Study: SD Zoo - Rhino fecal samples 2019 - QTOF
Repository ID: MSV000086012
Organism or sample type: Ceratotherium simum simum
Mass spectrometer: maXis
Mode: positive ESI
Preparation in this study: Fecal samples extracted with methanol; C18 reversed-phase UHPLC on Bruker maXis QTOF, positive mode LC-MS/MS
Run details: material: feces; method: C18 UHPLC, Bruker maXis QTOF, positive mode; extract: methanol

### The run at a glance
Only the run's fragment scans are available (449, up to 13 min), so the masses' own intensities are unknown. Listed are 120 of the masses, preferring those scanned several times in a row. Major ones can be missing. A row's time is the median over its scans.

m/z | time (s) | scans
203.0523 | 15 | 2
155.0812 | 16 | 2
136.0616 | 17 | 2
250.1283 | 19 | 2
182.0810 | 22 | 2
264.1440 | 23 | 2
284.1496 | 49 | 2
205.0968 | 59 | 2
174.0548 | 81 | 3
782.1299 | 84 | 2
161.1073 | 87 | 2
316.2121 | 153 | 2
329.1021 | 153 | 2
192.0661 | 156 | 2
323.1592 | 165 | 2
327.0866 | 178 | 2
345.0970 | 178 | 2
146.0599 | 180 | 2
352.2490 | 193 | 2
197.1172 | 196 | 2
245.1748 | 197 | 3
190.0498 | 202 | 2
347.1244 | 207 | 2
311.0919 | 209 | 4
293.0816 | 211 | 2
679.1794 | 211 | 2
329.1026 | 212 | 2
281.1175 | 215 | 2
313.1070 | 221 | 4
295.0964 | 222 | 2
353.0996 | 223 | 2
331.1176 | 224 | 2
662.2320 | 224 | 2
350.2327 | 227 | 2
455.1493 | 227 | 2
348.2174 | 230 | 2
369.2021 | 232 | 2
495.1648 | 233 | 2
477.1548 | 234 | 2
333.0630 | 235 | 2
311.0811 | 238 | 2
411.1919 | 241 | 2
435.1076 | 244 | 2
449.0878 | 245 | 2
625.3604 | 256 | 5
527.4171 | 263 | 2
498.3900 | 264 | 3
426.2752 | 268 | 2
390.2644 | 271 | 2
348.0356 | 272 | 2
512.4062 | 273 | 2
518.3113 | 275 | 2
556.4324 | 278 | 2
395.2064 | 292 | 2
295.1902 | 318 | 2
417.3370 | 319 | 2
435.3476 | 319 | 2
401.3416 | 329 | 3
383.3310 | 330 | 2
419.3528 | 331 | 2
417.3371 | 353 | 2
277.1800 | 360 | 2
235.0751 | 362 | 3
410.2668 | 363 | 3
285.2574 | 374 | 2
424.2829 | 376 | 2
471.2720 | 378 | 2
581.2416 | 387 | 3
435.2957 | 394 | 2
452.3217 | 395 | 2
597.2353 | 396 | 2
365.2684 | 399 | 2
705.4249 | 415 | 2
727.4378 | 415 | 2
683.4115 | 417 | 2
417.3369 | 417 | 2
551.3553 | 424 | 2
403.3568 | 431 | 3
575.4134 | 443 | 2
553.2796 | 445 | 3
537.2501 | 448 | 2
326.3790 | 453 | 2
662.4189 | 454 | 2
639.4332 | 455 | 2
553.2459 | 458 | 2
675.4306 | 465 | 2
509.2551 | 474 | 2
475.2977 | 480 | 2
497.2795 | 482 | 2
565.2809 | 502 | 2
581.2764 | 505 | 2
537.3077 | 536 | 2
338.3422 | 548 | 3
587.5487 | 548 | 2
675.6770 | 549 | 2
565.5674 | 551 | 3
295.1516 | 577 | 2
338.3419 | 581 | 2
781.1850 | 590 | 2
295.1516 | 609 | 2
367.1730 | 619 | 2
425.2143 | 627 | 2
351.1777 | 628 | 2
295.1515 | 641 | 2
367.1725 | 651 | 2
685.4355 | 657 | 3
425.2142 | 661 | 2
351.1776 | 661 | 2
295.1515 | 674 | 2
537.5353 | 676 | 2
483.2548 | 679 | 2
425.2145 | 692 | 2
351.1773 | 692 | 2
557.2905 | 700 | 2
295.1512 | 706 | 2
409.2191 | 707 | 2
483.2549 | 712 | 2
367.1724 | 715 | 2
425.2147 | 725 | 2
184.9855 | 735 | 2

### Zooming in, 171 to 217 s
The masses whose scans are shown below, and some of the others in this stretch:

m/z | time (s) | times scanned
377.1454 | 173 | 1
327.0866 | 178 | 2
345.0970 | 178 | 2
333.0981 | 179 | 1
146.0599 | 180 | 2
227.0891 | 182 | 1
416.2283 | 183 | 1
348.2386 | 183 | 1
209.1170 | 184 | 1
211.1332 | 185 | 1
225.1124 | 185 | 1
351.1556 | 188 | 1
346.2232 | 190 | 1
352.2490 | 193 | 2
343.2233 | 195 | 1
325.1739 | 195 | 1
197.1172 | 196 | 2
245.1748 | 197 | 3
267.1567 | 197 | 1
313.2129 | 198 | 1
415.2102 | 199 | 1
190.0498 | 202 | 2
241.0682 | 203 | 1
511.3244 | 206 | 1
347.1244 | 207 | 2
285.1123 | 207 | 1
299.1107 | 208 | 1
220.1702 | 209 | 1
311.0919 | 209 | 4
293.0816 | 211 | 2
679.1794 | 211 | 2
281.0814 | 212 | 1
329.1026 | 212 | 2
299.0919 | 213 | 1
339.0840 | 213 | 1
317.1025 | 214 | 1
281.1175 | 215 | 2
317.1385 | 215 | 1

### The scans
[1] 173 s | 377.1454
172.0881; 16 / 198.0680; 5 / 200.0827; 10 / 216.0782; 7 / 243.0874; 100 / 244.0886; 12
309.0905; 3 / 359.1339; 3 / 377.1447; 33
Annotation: [M+H]+ of C17H20N4O6: Riboflavin, Cc1cc2nc3c(=O)[nH]c(=O)nc-3n(CC(O)C(O)C(O)CO)c2cc1C. Likely class: Pteridines and derivatives.
Peak assignments: 377.1447 = C17H21N4O6+ precursor; 243.0874 = C12H11N4O2+ (piece *n1c2nc(=O)[nH]c(=O)c-2nc2cc(C)c(C)cc21); 172.0881 = C12H12O+•
Possible structures for C17H20N4O6 [M+H]+ (probability): 93% Riboflavin, Cc1cc2nc3c(=O)[nH]c(=O)nc-3n(CC(O)C(O)C(O)CO)c2cc1C; 7% not listed

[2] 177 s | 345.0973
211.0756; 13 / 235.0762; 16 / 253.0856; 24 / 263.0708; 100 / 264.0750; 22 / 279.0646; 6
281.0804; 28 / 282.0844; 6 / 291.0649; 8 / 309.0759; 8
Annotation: C18H17O7+; most likely C18H16O7 as [M+H]+. No structure assigned.
Peak assignments: 309.0759 = C18H13O5+ (2 H2O lost); 291.0649 = C18H11O4+ (3 H2O lost); 281.0804 = C17H13O4+ (CH2O2 + H2O lost); 279.0646 = C17H11O4+; 263.0708 = C17H11O3+; 253.0856 = C16H13O3+ (C2H4O4 lost); 235.0762 = C16H11O2+; 211.0756 = C14H11O2+

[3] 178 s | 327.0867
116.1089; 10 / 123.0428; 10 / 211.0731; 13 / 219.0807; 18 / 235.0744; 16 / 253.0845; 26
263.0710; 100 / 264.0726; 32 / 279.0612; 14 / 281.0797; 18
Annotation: Comes out with scan 2, and the two masses fit one molecule, C18H16O7, as [M+H]+ there and [M+H-H2O]+ here. The ion is then C18H15O6+.
Peak assignments: 281.0797 = C17H13O4+ (CH2O2 lost); 263.0710 = C17H11O3+ (CH2O2 + H2O lost); 253.0845 = C16H13O3+ (C2H2O3 lost); 235.0744 = C16H11O2+ (C2H4O4 lost); 219.0807 = C16H11O+

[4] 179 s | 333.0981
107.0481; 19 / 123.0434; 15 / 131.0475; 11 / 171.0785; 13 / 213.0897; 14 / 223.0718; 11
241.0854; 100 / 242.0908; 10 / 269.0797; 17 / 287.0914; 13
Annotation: The ion is C17H17O7+. A better scan would help confirm this.
Peak assignments: 287.0914 = C16H15O5+ (CH2O2 lost); 269.0797 = C16H13O4+ (CH2O2 + H2O lost); 241.0854 = C15H13O3+ (C2H4O4 lost); 213.0897 = C14H13O2+; 123.0434 = C7H7O2+; 107.0481 = C7H7O+

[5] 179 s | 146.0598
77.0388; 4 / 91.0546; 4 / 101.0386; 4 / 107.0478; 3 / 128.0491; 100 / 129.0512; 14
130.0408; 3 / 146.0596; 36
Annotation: The ion is C9H8NO+. Likely class: Isoquinolines and derivatives.
Peak assignments: 146.0596 = C9H8NO+ precursor; 128.0491 = C9H6N+ (H2O lost); 101.0386 = C8H5+ (CH3NO lost); 91.0546 = C7H7+ (C2HNO lost)

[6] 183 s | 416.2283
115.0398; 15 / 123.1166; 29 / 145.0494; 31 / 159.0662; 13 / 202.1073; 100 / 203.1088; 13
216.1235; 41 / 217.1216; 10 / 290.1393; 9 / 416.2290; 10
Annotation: C20H34NO8+; most likely C20H33NO8 as [M+H]+. No structure assigned.
Peak assignments: 416.2290 = C20H34NO8+ precursor; 217.1216 = C14H17O2+; 216.1235 = C10H18NO4+; 202.1073 = C9H16NO4+; 145.0494 = C6H9O4+; 123.1166 = C9H15+; 115.0398 = C5H7O3+
Possible structures for C20H33NO8 [M+H]+ (probability): 21% COC(=O)CCC(=O)OC1CC(C)(C)N(CCOC(=O)CCC(=O)O)C(C)(C)C1 (in silico); 79% not listed

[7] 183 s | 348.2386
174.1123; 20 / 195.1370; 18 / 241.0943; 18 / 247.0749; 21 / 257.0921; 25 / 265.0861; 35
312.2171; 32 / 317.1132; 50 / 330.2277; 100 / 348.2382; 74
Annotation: Tentative composition C17H34NO6+. A better scan would help confirm this.

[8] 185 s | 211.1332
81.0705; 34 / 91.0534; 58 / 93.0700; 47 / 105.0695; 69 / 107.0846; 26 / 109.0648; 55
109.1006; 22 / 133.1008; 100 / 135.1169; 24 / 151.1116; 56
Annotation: Formula C12H18O3, ion [M+H]+. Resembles Jasmonic acid (CCC=CCC1C(=O)CCC1CC(=O)O) but not peak for peak; possibly an isomer.
Peak assignments: 151.1116 = C10H15O+ (C2H4O2 lost); 133.1008 = C10H13+ (C2H6O3 lost); 109.1006 = C8H13+; 109.0648 = C7H9O+; 107.0846 = C8H11+; 105.0695 = C8H9+; 93.0700 = C7H9+; 91.0534 = C7H7+; 81.0705 = C6H9+

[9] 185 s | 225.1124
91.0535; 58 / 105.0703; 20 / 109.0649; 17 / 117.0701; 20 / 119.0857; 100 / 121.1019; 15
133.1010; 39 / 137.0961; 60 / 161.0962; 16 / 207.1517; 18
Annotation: The ion is C12H17O4+.
Peak assignments: 161.0962 = C11H13O+ (CH2O2 + H2O lost); 137.0961 = C9H13O+ (C3H4O3 lost); 133.1010 = C10H13+ (C2H4O4 lost); 121.1019 = C9H13+; 119.0857 = C9H11+; 117.0701 = C9H9+; 109.0649 = C7H9O+; 105.0703 = C8H9+; 91.0535 = C7H7+

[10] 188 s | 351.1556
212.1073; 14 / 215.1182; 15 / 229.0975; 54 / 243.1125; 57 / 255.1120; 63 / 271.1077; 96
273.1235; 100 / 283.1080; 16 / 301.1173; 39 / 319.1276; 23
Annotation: C17H23N2O6+; most likely C17H22N2O6 as [M+H]+. No structure assigned.
Peak assignments: 319.1276 = C16H19N2O5+ (CH4O lost); 301.1173 = C16H17N2O4+; 283.1080 = C16H15N2O3+; 273.1235 = C15H17N2O3+ (C2H6O3 lost); 271.1077 = C15H15N2O3+; 255.1120 = C15H15N2O2+; 243.1125 = C14H15N2O2+; 229.0975 = C13H13N2O2+; 215.1182 = C13H15N2O+; 212.1073 = C14H14NO+

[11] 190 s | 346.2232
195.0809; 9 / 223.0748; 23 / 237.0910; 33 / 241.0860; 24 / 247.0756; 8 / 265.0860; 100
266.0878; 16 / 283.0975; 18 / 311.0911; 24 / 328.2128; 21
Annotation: Tentative composition C17H32NO6+. A better scan would help confirm this. Much of the strong signal is not assigned to this ion.

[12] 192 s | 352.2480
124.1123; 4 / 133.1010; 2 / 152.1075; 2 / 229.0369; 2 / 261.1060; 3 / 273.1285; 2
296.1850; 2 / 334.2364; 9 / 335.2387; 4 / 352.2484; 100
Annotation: The ion is C20H34NO4+.

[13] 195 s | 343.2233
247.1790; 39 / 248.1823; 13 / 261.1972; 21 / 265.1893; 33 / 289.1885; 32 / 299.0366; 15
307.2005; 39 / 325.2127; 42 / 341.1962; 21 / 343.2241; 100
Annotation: Losses from the precursor: H2O to 325.2127, 2 H2O to 307.2005. Tentative formulas, best first: C17H31N2O5+, score 0.78. Top candidate: [M+H]+ of C17H30N2O5. Under C17H31N2O5+: fragment formulas: 325.2127 C17H29N2O4+, 307.2005 C17H27N2O3+, 261.1972 C16H25N2O+, 247.1790 C15H23N2O+. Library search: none.

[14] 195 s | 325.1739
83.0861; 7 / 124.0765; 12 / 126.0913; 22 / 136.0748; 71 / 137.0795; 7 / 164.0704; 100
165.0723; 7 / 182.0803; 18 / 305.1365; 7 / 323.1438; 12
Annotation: Tentative composition C16H25N2O5+. The call may need more than this one scan.
Peak assignments: 182.0803 = C9H12NO3+; 164.0704 = C9H10NO2+; 136.0748 = C8H10NO+; 126.0913 = C7H12NO+; 124.0765 = C7H10NO+; 83.0861 = C6H11+

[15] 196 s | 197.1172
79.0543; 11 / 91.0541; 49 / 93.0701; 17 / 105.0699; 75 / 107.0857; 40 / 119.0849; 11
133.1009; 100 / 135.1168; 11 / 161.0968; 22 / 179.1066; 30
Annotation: Loliolide, C11H16O3, [M+H]+, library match (level 2). SMILES OC1CC(C)(C)C2=CC(=O)OC2(C)C1. Compound class: Organoheterocyclic compounds > Benzofurans.
Peak assignments: 179.1066 = C11H15O2+ (H2O lost); 161.0968 = C11H13O+ (2 H2O lost); 135.1168 = C10H15+ (CH2O3 lost); 133.1009 = C10H13+ (CH2O2 + H2O lost); 119.0849 = C9H11+ (C2H6O3 lost); 107.0857 = C8H11+ (C3H6O3 lost); 105.0699 = C8H9+ (C3H8O3 lost); 93.0701 = C7H9+; 91.0541 = C7H7+; 79.0543 = C6H7+

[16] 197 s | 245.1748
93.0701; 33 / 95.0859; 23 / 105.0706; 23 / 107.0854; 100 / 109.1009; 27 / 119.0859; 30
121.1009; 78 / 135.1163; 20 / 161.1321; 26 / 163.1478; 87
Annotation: C13H25O4+; most likely C13H24O4 as [M+H]+. No structure assigned. Likely class: Prenol lipids.
Peak assignments: 163.1478 = C12H19+; 161.1321 = C12H17+; 135.1163 = C10H15+; 121.1009 = C9H13+; 119.0859 = C9H11+; 109.1009 = C8H13+; 107.0854 = C8H11+; 105.0706 = C8H9+; 95.0859 = C7H11+; 93.0701 = C7H9+

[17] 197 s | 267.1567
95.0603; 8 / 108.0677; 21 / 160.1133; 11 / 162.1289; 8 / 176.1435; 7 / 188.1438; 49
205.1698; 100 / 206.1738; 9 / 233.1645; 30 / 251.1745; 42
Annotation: Appears at about the same time as scan 16, and the two masses fit one molecule, C13H24O4, as [M+H]+ there and [M+Na]+ here. The ion is then C13H24NaO4+.

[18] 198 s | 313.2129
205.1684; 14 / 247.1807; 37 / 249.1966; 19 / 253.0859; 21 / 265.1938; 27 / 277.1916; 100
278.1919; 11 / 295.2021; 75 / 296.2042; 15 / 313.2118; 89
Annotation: C16H29N2O4+; most likely C16H28N2O4 as [M+H]+. No structure assigned.
Peak assignments: 313.2118 = C16H29N2O4+ precursor; 295.2021 = C16H27N2O3+ (H2O lost); 277.1916 = C16H25N2O2+ (2 H2O lost); 249.1966 = C15H25N2O+ (CH2O2 + H2O lost); 247.1807 = C15H23N2O+
Possible structures for C16H28N2O4 [M+H]+ (probability): 17% CCCCCCCCc1cn2c(n1)C(O)C(O)C(O)C2CO; 8% 3-[3,5,6-tris(3-hydroxypropyl)pyrazin-2-yl]propan-1-ol, OCCCc1nc(CCCO)c(CCCO)nc1CCCO; 4% 3-[3,5,6-tris(3-hydroxypropyl)pyridazin-4-yl]propan-1-ol, OCCCc1nnc(CCCO)c(CCCO)c1CCCO; 71% not listed

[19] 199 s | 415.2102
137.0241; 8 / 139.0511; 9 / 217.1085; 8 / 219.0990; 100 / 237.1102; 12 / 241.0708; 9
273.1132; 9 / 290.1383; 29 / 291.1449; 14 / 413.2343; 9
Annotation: Elutes with scan 15, and together they fit one molecule, C11H16O3, as [M+H]+ there and [2M+Na]+ here. Likely Loliolide, CC1(C)CC(O)CC2(C)OC(=O)C=C12 (C11H16O3, [2M+Na]+). This ion alone may not settle the call.
Peak assignments: 273.1132 = C16H17O4+; 241.0708 = C11H13O6+; 237.1102 = C11H18NaO4+; 219.0990 = C11H16NaO3+; 137.0241 = C7H5O3+

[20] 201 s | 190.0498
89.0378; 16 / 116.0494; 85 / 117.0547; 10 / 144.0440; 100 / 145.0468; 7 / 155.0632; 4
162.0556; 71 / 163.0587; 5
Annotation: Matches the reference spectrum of Kynurenic acid. Formula C10H7NO3, ion [M+H]+, structure O=C(O)c1cc(O)c2ccccc2n1.
Peak assignments: 162.0556 = C9H8NO2+ (CO lost); 144.0440 = C9H6NO+ (CH2O2 lost); 116.0494 = C8H6N+ (C2H2O3 lost); 89.0378 = C7H5+

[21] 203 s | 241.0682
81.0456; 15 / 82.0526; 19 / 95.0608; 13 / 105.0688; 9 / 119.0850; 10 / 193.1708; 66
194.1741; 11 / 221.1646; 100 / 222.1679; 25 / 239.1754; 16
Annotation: Low-mass fragments fit 95.0608 C5H7N2+. No formula scored well. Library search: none.

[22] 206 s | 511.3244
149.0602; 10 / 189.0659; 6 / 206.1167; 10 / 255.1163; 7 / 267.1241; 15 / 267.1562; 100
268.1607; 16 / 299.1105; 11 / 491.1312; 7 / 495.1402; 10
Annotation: Tentative composition C26H48NaO8+. A better scan would help confirm this.
Peak assignments: 299.1105 = C12H20NaO7+; 267.1562 = C13H24NaO4+; 149.0602 = C9H9O2+

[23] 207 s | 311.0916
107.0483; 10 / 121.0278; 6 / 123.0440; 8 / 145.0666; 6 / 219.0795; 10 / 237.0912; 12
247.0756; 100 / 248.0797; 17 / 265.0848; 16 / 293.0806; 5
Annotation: C18H15O5+; most likely C18H14O5 as [M+H]+. No structure assigned.
Peak assignments: 293.0806 = C18H13O4+ (H2O lost); 265.0848 = C17H13O3+ (CH2O2 lost); 247.0756 = C17H11O2+ (CH2O2 + H2O lost); 237.0912 = C16H13O2+ (C2H2O3 lost); 219.0795 = C16H11O+ (C2H4O4 lost); 123.0440 = C7H7O2+; 121.0278 = C7H5O2+; 107.0483 = C7H7O+

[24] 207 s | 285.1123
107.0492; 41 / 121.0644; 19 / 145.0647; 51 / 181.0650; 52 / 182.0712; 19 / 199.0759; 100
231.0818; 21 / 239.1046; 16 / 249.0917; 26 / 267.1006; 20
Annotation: C17H17O4+; most likely C17H16O4 as [M+H]+. No structure assigned.
Peak assignments: 267.1006 = C17H15O3+ (H2O lost); 249.0917 = C17H13O2+ (2 H2O lost); 199.0759 = C13H11O2+ (C4H6O2 lost); 181.0650 = C13H9O+; 145.0647 = C10H9O+; 121.0644 = C8H9O+; 107.0492 = C7H7O+

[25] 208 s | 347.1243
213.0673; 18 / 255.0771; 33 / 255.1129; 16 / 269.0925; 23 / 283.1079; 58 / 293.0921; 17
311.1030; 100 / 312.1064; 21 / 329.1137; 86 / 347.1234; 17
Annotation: C17H19N2O6+; most likely C17H18N2O6 as [M+H]+. No structure assigned.
Peak assignments: 347.1234 = C17H19N2O6+ precursor; 329.1137 = C17H17N2O5+ (H2O lost); 311.1030 = C17H15N2O4+ (2 H2O lost); 293.0921 = C17H13N2O3+ (3 H2O lost); 283.1079 = C16H15N2O3+ (CH2O2 + H2O lost); 269.0925 = C15H13N2O3+ (C2H6O3 lost); 255.1129 = C15H15N2O2+ (C2H4O4 lost); 255.0771 = C14H11N2O3+ (C3H8O3 lost)
Possible structures for C17H18N2O6 [M+H]+ (probability): 20% O=Cc1cc(CCC(=O)O)c(Cc2[nH]c(C=O)cc2CCC(=O)O)[nH]1; 80% not listed

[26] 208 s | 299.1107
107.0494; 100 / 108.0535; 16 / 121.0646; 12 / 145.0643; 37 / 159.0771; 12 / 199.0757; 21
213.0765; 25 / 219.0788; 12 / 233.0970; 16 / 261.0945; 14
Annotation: Low-mass fragments fit 121.0646 C8H9O+, 107.0494 C7H7O+. No formula scored well. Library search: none.

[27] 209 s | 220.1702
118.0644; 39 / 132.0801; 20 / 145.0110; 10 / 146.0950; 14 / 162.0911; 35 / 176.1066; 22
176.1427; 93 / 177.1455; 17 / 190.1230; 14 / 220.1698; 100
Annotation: C14H22NO+; most likely C14H21NO as [M+H]+. No structure assigned.
Peak assignments: 220.1698 = C14H22NO+ precursor; 190.1230 = C12H16NO+ (C2H6 lost); 176.1427 = C12H18N+ (C2H4O lost); 176.1066 = C11H14NO+ (C3H8 lost); 162.0911 = C10H12NO+ (C4H10 lost); 132.0801 = C9H10N+ (C5H12O lost); 118.0644 = C8H8N+
Possible structures for C14H21NO [M+H]+ (probability): 14% 4-(4-butylphenyl)morpholine, CCCCc1ccc(N2CCOCC2)cc1; 5% 4-[4-(2-methylpropyl)phenyl]morpholine, CC(C)Cc1ccc(N2CCOCC2)cc1; 4% 4-[3-(2-methylpropyl)phenyl]morpholine, CC(C)Cc1cccc(N2CCOCC2)c1; 77% not listed

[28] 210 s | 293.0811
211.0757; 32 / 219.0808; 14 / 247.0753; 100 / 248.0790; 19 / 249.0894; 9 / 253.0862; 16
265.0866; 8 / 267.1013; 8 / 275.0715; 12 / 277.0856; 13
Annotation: Elutes with scan 23, and together they fit one molecule, C18H14O5, as [M+H]+ there and [M+H-H2O]+ here. That would make the ion C18H13O4+.
Peak assignments: 265.0866 = C17H13O3+ (CO lost); 249.0894 = C17H13O2+ (CO2 lost); 247.0753 = C17H11O2+ (CH2O2 lost); 219.0808 = C16H11O+ (C2H2O3 lost); 211.0757 = C14H11O2+ (C4H2O2 lost)
Possible structures for C18H12O4 [M+H]+ (probability): 6% 2,3-bis(4-hydroxyphenyl)cyclohexa-2,5-diene-1,4-dione, O=C1C=CC(=O)C(c2ccc(O)cc2)=C1c1ccc(O)cc1; 4% 4,5,9-trihydroxy-2-methylbenzo[b]fluoren-10-one, Cc1cc(O)c2c(c1)C=C1C(=O)c3c(O)cccc3C(O)=C12; 90% not listed

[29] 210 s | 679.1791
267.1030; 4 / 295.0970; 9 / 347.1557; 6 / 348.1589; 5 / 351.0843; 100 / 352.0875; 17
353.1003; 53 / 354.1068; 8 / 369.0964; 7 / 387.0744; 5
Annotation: Tentative composition C36H32NaO12+.
Peak assignments: 369.0964 = C20H17O7+; 295.0970 = C18H15O4+

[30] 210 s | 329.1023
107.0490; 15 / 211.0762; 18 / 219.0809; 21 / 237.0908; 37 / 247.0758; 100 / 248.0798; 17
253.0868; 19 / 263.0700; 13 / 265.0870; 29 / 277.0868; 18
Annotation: C18H17O6+; most likely C18H16O6 as [M+H]+. No structure assigned.
Peak assignments: 263.0700 = C17H11O3+; 253.0868 = C16H13O3+ (C2H4O3 lost); 247.0758 = C17H11O2+; 237.0908 = C16H13O2+ (C2H4O4 lost); 219.0809 = C16H11O+; 107.0490 = C7H7O+

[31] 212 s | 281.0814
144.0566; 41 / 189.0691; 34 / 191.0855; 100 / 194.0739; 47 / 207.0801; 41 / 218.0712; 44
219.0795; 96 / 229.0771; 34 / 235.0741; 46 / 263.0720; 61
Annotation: C17H13O4+; most likely C17H12O4 as [M+H]+. No structure assigned. Likely class: Naphthalenes.
Peak assignments: 235.0741 = C16H11O2+ (CH2O2 lost); 219.0795 = C16H11O+ (CH2O3 lost); 207.0801 = C15H11O+ (C2H2O3 lost); 191.0855 = C15H11+ (C2H2O4 lost); 189.0691 = C15H9+ (C2H4O4 lost); 144.0566 = C10H8O+•

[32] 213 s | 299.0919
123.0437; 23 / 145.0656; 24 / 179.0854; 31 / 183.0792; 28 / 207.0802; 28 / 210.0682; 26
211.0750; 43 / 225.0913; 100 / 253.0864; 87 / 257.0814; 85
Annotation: The ion is C17H15O5+.
Peak assignments: 257.0814 = C15H13O4+ (C2H2O lost); 253.0864 = C16H13O3+ (CH2O2 lost); 225.0913 = C15H13O2+ (C2H2O3 lost); 211.0750 = C14H11O2+ (C3H4O3 lost); 210.0682 = C14H10O2+•; 207.0802 = C15H11O+ (C2H4O4 lost); 179.0854 = C14H11+; 145.0656 = C10H9O+; 123.0437 = C7H7O2+

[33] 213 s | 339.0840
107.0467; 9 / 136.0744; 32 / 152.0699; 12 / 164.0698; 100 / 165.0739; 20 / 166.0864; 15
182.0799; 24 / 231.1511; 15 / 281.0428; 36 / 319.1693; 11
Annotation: The ion is C17H16NaO6+. This ion alone may not settle the call. Much of the strong signal is not assigned to this ion.

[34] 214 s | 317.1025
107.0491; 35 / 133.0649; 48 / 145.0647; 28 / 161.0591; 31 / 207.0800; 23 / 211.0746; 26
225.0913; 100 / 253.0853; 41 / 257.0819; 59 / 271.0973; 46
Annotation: C17H17O6+; most likely C17H16O6 as [M+H]+. No structure assigned.
Peak assignments: 271.0973 = C16H15O4+ (CH2O2 lost); 253.0853 = C16H13O3+ (CH2O2 + H2O lost); 225.0913 = C15H13O2+ (C2H4O4 lost); 211.0746 = C14H11O2+; 207.0800 = C15H11O+; 161.0591 = C10H9O2+; 145.0647 = C10H9O+; 133.0649 = C9H9O+; 107.0491 = C7H7O+

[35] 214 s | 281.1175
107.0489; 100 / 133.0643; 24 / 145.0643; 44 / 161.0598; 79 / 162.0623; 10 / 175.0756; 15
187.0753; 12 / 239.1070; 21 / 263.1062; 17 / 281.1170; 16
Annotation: The ion is C18H17O3+.
Peak assignments: 281.1170 = C18H17O3+ precursor; 263.1062 = C18H15O2+ (H2O lost); 239.1070 = C16H15O2+ (C2H2O lost); 187.0753 = C12H11O2+ (C6H6O lost); 175.0756 = C11H11O2+; 161.0598 = C10H9O2+; 145.0643 = C10H9O+; 133.0643 = C9H9O+; 107.0489 = C7H7O+

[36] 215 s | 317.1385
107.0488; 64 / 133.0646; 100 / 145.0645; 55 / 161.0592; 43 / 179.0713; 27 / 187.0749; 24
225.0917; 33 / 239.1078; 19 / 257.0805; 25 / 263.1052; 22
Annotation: C18H21O5+; most likely C18H20O5 as [M+H]+. No structure assigned.
Peak assignments: 263.1052 = C18H15O2+ (3 H2O lost); 257.0805 = C15H13O4+ (C3H8O lost); 225.0917 = C15H13O2+ (C3H8O3 lost); 187.0749 = C12H11O2+; 161.0592 = C10H9O2+; 145.0645 = C10H9O+; 133.0646 = C9H9O+; 107.0488 = C7H7O+

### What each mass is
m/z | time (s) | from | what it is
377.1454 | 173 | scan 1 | Riboflavin, C17H20N4O6 [M+H]+
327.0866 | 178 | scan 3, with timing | probably [M+H-H2O]+ of the molecule that gives 345.0970 (C18H16O7)
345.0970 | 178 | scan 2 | probably C18H16O7 [M+H]+
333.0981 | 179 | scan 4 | probably C17H17O7+
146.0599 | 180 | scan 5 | C9H8NO+
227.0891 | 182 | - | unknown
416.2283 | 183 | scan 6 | probably C20H33NO8 [M+H]+
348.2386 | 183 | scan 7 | tentatively C17H34NO6+
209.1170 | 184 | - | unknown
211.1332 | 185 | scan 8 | tentatively Jasmonic acid or an isomer, C12H18O3 [M+H]+
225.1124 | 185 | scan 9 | C12H17O4+
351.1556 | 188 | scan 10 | probably C17H22N2O6 [M+H]+
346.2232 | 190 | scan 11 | tentatively C17H32NO6+ (the spectrum may be mixed)
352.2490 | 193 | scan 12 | probably C20H34NO4+
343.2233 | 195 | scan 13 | unknown
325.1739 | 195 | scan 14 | tentatively C16H25N2O5+
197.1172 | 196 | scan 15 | putatively Loliolide, C11H16O3 [M+H]+
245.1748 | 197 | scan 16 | probably C13H24O4 [M+H]+
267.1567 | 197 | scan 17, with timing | probably [M+Na]+ of the molecule that gives 245.1748 (C13H24O4)
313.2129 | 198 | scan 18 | probably C16H28N2O4 [M+H]+
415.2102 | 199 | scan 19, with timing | probably [2M+Na]+ of the molecule that gives 197.1172 (putatively Loliolide)
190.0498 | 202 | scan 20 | putatively Kynurenic acid, C10H7NO3 [M+H]+
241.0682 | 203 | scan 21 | unknown
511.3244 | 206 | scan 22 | tentatively C26H48NaO8+
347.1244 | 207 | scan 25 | probably C17H18N2O6 [M+H]+
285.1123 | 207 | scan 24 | probably C17H16O4 [M+H]+
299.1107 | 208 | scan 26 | unknown
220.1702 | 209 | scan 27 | probably C14H21NO [M+H]+
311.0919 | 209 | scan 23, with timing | probably [M+H-H2O]+ of the molecule that gives 329.1026 (C18H16O6)
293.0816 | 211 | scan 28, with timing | probably [M+H-2H2O]+ of the molecule that gives 329.1026 (C18H16O6)
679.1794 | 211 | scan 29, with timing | probably [2M+Na]+ of the molecule that gives 329.1026 (C18H16O6)
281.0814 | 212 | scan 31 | probably C17H12O4 [M+H]+
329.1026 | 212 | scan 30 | probably C18H16O6 [M+H]+
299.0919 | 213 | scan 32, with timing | probably [M+H-H2O]+ of the molecule that gives 317.1025 (C17H16O6)
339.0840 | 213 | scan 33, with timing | probably [M+Na]+ of the molecule that gives 317.1025 (C17H16O6)
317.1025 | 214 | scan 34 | probably C17H16O6 [M+H]+
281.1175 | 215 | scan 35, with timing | probably [M+H-2H2O]+ of the molecule that gives 317.1385 (C18H20O5)
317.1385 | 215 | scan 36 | probably C18H20O5 [M+H]+

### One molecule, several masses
- At 178 s, 2 masses probably come from one molecule, C18H16O7: 345.0970 [M+H]+ and 327.0866 [M+H-H2O]+.
- At 196 s, 2 masses probably come from one molecule, putatively Loliolide (C11H16O3): 197.1172 [M+H]+ and 415.2102 [2M+Na]+.
- At 197 s, 2 masses probably come from one molecule, C13H24O4: 245.1748 [M+H]+ and 267.1567 [M+Na]+.
- At 212 s, 4 masses probably come from one molecule, C18H16O6: 329.1026 [M+H]+, 311.0919 [M+H-H2O]+, 293.0816 [M+H-2H2O]+ and 679.1794 [2M+Na]+.
- At 214 s, 3 masses probably come from one molecule, C17H16O6: 317.1025 [M+H]+, 339.0840 [M+Na]+ and 299.0919 [M+H-H2O]+.
- At 215 s, 2 masses probably come from one molecule, C18H20O5: 317.1385 [M+H]+ and 281.1175 [M+H-2H2O]+.